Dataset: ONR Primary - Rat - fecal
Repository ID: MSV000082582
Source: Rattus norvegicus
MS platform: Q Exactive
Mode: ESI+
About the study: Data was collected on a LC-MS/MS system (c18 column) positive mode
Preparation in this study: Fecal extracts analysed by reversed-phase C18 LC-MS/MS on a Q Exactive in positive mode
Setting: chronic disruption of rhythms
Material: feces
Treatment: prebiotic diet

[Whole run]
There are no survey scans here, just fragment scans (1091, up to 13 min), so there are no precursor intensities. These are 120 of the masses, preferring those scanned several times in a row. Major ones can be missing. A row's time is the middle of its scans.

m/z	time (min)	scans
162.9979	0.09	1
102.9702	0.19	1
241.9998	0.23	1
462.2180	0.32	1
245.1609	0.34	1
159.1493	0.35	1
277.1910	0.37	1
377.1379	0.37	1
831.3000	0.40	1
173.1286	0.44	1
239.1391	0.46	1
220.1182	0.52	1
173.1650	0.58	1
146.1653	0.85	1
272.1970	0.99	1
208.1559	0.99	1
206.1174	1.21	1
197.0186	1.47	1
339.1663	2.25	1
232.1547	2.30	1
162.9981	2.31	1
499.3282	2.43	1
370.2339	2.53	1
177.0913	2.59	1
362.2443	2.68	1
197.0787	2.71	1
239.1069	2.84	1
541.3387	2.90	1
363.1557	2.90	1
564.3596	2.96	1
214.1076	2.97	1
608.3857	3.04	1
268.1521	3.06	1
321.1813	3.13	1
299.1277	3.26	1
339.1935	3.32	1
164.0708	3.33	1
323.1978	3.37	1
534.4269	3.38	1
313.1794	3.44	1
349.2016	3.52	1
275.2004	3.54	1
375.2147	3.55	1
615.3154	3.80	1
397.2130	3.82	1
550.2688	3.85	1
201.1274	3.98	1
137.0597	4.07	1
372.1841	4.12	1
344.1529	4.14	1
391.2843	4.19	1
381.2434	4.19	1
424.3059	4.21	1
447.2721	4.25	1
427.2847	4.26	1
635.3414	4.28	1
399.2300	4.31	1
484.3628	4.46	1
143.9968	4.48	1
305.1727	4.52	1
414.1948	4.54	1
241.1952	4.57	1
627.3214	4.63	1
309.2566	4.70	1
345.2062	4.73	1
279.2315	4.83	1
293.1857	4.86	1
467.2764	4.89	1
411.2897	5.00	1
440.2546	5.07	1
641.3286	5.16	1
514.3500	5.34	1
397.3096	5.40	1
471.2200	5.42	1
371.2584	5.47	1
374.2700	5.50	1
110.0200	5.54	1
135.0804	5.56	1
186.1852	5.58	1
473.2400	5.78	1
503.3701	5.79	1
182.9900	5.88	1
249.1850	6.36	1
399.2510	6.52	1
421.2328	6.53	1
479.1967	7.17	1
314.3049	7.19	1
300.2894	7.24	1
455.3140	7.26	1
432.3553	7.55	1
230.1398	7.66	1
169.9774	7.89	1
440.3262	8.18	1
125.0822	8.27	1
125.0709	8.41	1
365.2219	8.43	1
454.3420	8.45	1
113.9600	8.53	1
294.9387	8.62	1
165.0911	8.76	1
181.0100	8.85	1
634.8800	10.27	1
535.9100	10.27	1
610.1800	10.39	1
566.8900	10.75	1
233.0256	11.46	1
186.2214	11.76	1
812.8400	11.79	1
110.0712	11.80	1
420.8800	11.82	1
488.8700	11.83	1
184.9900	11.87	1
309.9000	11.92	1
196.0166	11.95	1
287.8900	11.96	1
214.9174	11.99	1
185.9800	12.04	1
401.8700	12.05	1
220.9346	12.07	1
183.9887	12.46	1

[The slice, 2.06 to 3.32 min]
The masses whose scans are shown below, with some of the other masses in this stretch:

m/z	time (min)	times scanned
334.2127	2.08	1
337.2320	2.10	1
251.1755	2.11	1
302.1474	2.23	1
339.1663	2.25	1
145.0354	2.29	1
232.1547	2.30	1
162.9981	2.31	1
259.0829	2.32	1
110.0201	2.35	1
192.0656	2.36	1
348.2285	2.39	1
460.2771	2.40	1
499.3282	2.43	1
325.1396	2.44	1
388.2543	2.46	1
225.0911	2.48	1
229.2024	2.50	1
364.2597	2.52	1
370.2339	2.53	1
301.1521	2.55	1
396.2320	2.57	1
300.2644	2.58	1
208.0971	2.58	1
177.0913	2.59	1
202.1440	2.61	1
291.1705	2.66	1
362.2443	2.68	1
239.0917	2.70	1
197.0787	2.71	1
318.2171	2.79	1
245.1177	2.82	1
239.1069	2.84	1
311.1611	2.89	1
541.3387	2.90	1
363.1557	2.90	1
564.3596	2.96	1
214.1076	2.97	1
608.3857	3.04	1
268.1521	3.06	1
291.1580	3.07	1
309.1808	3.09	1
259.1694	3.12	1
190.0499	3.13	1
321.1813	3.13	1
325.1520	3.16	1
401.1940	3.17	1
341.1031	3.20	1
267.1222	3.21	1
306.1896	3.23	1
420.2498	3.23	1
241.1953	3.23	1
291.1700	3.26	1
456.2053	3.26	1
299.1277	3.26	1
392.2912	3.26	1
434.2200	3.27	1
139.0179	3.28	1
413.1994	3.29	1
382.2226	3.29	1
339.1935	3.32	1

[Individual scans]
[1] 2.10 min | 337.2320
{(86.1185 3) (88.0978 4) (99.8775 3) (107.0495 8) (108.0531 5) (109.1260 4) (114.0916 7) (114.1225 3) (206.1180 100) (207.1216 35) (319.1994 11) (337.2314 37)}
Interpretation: Low-mass fragments fit 114.0916 C6H12NO+, 107.0495 C7H7O+.

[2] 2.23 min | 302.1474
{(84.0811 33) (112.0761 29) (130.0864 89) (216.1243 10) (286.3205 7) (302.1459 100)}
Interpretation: Low-mass fragments fit 130.0864 C6H12NO2+, 112.0761 C6H10NO+, 84.0811 C5H10N+. Commonly read as 84.0811 (lysine or pipecolate immonium), though other structures fit.

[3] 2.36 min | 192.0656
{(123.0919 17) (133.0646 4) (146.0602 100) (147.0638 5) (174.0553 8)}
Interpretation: Assigned product ions: 174.0553 C10H8NO2+, 146.0602 C9H8NO+. C10H10NO3+; most likely C10H9NO3 as [M+H]+. No structure assigned. Estimated probability 0.96.
Possible structures for C10H9NO3 [M+H]+ (probability): (2-oxo-2,3-dihydro-1H-indol-3-yl)acetic acid, O=C(O)CC1C(O)=Nc2ccccc21 0.22; 3-oxo-2,4-dihydro-1H-quinoline-2-carboxylic acid, O=C(O)C1Nc2ccccc2CC1=O 0.06; 2-oxo-1,2,3,4-tetrahydroquinoline-4-carboxylic acid, O=C(O)C1CC(O)=Nc2ccccc21 0.03; 5-hydroxyindole-3-acetic acid, O=C(O)Cc1c[nH]c2ccc(O)cc12 0.03; other 0.66

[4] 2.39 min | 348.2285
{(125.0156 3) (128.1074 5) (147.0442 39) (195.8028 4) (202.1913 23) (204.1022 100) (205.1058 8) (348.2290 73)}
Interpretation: Best ion formula, uncertain: C19H30N3O3+. Another ion of the same compound would help confirm this. Estimated probability 0.72.

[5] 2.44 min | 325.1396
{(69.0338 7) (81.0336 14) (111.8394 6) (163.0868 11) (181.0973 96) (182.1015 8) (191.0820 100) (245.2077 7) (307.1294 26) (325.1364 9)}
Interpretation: Peaks explained: 307.1294 C15H19N2O5+, 191.0820 C10H11N2O2+, 181.0973 C9H13N2O2+, 163.0868 C9H11N2O+, 81.0336 C5H5O+, 69.0338 C4H5O+. Likely Quinoxalinedione + 2Methyl +, Cc1cc2[nH]c(=O)c(=O)n(CC(O)C(O)C(O)CO)c2cc1C (C15H20N2O6, [M+H]+). Estimated probability 0.84.
Possible structures for C15H20N2O6 [M+H]+ (probability): Quinoxalinedione + 2Methyl +, Cc1cc2[nH]c(=O)c(=O)n(CC(O)C(O)C(O)CO)c2cc1C 0.84; other 0.16

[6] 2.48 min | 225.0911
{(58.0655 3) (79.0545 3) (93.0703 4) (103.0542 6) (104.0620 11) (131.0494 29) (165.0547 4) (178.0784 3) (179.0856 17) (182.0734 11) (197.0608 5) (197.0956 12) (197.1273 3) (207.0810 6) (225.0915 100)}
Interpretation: Assigned product ions: 207.0810 C15H11O+, 197.0956 C14H13O+, 197.0608 C13H9O2+, 179.0856 C14H11+, 131.0494 C9H7O+, 103.0542 C8H7+. Ion formula C15H13O2+; adduct and structure open. Estimated probability 1.00.

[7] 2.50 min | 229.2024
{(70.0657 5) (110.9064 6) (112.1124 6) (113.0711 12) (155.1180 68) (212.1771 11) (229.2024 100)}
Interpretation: C11H25N4O+; most likely C11H24N4O as [M+H]+. No structure assigned. Estimated probability 0.92.
Possible structures for C11H24N4O [M+H]+ (probability): NCCCNCCCCN1CCCNC1=O (in silico) 0.15; N-(3-aminopropyl)-N'-(3-isocyanatopropyl)butane-1,4-diamine, NCCCNCCCCNCCCN=C=O 0.03; other 0.82

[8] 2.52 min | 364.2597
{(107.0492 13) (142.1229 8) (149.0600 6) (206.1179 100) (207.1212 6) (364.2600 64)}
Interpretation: Fragment formulas: 206.1179 C12H16NO2+, 107.0492 C7H7O+. C20H34N3O3+; most likely C20H33N3O3 as [M+H]+. No structure assigned. Estimated probability 0.80.
Possible structures for C20H33N3O3 [M+H]+ (probability): CCCC(=O)NCCCCNCCCNC(=O)CCc1ccc(O)cc1 (in silico) 0.17; other 0.83

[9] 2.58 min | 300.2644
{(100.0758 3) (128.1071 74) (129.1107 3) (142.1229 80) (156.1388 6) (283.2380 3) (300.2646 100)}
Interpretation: Assigned ions: 156.1388 C9H18NO+, 142.1229 C8H16NO+, 128.1071 C7H14NO+, 100.0758 C5H10NO+. Ion formula C16H34N3O2+; adduct and structure open. Estimated probability 0.92.

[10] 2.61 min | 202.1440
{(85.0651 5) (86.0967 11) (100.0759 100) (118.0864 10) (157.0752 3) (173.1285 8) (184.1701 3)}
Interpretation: Assigned product ions: 118.0864 C5H12NO2+, 100.0759 C5H10NO+, 86.0967 C5H12N+, 85.0651 C5H9O+. C10H20NO3+; most likely C10H19NO3 as [M+H]+. No structure assigned. Estimated probability 0.88.
Possible structures for C10H19NO3 [M+H]+ (probability): Val-C5:0, CCCCC(=O)NC(C(=O)O)C(C)C 0.06; 5-(pentanoylamino)pentanoic acid, CCCCC(=O)NCCCCC(=O)O (in silico) 0.04; other 0.90

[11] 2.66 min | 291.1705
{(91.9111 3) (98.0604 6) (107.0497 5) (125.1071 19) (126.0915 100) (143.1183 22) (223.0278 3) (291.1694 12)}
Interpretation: Assigned ions: 143.1183 C7H15N2O+, 126.0915 C7H12NO+. C16H23N2O3+; most likely C16H22N2O3 as [M+H]+. No structure assigned. Estimated probability 0.95.
Possible structures for C16H22N2O3 [M+H]+ (probability): O=C(CCc1ccc(O)cc1)NCCCN1CCCC1=O (in silico) 0.21; other 0.79

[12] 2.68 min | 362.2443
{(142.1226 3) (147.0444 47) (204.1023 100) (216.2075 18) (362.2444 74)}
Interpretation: Fragment formulas: 216.2075 C11H26N3O+, 204.1023 C12H14NO2+, 147.0444 C9H7O2+. Formula only (level 4): C20H31N3O3, [M+H]+.

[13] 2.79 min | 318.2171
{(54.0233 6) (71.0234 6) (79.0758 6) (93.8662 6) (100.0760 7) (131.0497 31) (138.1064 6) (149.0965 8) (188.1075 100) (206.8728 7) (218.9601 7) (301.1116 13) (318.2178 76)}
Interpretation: Ranked ion formulas (unconfirmed): C18H28N3O2+, score 0.11. Low-mass fragments fit 149.0965 C10H13O+, 100.0760 C5H10NO+.

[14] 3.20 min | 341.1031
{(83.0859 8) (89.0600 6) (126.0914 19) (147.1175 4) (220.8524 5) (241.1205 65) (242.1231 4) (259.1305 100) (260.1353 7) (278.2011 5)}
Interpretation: Best ion formula, uncertain: C19H17O6+. This scan alone may not settle the call. Some main peaks are unassigned, so the spectrum may be mixed.

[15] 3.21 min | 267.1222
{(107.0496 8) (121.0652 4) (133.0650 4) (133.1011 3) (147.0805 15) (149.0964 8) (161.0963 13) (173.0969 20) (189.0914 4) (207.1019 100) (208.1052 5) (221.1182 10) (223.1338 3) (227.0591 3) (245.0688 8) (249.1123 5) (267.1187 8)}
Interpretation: C14H19O5+; most likely C14H18O5 as [M+H]+. No structure assigned. This scan alone may not settle the call. Estimated probability 0.82.
Possible structures for C14H18O5 [M+H]+ (probability): Cc1c(C=CCCC(=O)O)oc(CCC(=O)O)c1C (in silico) 0.14; other 0.86

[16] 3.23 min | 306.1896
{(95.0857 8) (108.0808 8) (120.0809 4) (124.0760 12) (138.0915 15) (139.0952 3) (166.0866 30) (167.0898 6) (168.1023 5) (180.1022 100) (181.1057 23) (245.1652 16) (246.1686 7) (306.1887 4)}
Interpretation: Ion formula C17H25N2O3+; adduct and structure open. What was isolated is the M+1 isotope of that ion. Estimated probability 0.90.

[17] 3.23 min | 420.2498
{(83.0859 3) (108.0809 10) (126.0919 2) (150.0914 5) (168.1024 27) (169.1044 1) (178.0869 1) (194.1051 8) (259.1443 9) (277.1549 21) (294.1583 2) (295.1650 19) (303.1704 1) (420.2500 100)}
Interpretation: Ranked ion formulas (unconfirmed): C22H34N3O5+, score 0.45. Low-mass fragments fit 168.1024 C9H14NO2+, 150.0914 C9H12NO+, 126.0919 C7H12NO+, 108.0809 C7H10N+, 83.0859 C6H11+.

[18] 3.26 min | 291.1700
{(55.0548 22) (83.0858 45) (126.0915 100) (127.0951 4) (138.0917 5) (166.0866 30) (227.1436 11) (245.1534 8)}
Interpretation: Peaks explained: 166.0866 C9H12NO2+, 138.0917 C8H12NO+, 126.0915 C7H12NO+, 83.0858 C6H11+, 55.0548 C4H7+. Best ion formula, uncertain: C16H23N2O3+. Estimated probability 0.68.

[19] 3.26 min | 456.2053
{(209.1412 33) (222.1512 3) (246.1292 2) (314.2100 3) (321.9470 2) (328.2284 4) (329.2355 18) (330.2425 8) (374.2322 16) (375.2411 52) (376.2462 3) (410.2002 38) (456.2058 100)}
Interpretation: Ranked ion formulas (unconfirmed): C22H34NO7S+, score 0.81. The first would be C22H33NO7S as [M+H]+. If C22H34NO7S+: assigned product ions: 410.2002 C21H32NO5S+, 374.2322 C22H32NO4+, 330.2425 C21H32NO2+. Precursor loses CH2O2 to 410.2002.

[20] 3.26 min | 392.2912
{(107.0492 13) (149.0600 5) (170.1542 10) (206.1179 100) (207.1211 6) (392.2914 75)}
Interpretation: Assigned product ions: 206.1179 C12H16NO2+, 107.0492 C7H7O+. C22H38N3O3+; most likely C22H37N3O3 as [M+H]+. No structure assigned. Estimated probability 0.94.

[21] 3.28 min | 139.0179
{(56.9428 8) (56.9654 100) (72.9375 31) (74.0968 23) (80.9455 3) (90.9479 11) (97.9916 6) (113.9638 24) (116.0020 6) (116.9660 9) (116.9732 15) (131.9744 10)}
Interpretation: Likely inorganic or metal-containing ion. Estimated probability 0.80.

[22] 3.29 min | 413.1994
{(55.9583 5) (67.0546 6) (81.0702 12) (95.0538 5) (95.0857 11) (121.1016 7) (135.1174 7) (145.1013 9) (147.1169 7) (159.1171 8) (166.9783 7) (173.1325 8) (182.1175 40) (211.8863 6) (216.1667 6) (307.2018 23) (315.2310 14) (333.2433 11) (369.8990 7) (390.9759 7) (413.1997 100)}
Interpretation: Precursor loses SO3 to 333.2433. Low-mass fragments fit 173.1325 C13H17+, 159.1171 C12H15+, 145.1013 C11H13+, 95.0857 C7H11+, 81.0702 C6H9+.

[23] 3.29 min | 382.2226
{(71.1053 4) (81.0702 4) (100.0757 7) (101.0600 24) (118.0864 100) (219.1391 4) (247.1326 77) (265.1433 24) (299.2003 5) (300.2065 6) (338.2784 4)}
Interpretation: Fragments: 265.1433 C15H21O4+, 247.1326 C15H19O3+, 118.0864 C5H12NO2+. Ion formula C20H32NO6+; adduct and structure open. Estimated probability 0.99.
Possible structures for C20H28O6 [M+NH4]+ (probability): 3b,8a-Dihydroxy-6b-angeloyloxy-7(11)-eremophilen-12,8-olide, CC=C(C)C(=O)OC1C2=C(C)C(=O)OC2(O)CC2CCC(O)C(C)C21C 0.21; other 0.79

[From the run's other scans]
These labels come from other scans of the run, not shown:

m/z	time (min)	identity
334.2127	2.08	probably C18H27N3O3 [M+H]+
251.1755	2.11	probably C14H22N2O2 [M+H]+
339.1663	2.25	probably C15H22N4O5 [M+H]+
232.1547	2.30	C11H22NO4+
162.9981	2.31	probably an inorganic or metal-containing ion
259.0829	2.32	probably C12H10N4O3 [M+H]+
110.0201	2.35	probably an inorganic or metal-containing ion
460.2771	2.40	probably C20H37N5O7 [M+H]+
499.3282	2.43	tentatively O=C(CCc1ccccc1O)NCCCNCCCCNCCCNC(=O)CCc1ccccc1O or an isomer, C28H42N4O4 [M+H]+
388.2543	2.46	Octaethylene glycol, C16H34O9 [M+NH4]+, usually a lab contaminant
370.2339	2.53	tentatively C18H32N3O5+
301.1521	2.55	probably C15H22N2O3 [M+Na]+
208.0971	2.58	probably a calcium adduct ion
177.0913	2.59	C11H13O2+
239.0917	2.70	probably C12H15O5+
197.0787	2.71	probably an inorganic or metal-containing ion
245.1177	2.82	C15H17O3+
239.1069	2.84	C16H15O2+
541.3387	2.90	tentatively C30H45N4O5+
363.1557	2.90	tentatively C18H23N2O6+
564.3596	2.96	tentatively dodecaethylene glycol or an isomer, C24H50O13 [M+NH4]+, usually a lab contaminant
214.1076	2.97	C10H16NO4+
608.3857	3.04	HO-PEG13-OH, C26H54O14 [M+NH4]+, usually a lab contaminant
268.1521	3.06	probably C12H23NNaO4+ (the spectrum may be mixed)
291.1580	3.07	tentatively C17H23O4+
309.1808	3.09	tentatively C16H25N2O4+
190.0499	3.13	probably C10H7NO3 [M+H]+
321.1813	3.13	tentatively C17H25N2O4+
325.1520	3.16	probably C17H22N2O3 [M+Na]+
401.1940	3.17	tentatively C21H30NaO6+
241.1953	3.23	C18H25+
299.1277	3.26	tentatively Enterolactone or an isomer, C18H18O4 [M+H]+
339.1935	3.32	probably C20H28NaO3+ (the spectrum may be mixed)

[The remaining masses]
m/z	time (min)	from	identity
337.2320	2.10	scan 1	unassigned
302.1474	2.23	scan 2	unassigned
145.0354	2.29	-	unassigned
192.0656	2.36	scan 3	probably C10H9NO3 [M+H]+
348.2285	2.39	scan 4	tentatively C19H30N3O3+
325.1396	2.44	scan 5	likely Quinoxalinedione + 2Methyl +, C15H20N2O6 [M+H]+
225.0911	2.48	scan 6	C15H13O2+
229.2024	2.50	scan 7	probably C11H24N4O [M+H]+
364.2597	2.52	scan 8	probably C20H33N3O3 [M+H]+
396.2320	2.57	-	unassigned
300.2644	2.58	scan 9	C16H34N3O2+
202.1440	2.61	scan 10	probably C10H19NO3 [M+H]+
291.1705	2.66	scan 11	probably C16H22N2O3 [M+H]+
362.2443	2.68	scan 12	probably C20H31N3O3 [M+H]+
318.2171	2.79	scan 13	unassigned
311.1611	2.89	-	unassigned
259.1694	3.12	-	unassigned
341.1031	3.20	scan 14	tentatively C19H17O6+ (the spectrum may be mixed)
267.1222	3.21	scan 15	probably C14H18O5 [M+H]+
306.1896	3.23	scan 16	perhaps an isotope peak of C17H25N2O3+
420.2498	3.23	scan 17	unassigned
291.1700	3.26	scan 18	tentatively C16H23N2O3+
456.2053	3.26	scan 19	unassigned
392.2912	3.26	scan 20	probably C22H37N3O3 [M+H]+
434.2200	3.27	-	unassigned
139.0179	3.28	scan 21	probably an inorganic or metal-containing ion
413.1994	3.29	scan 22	unassigned
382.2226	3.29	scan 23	C20H32NO6+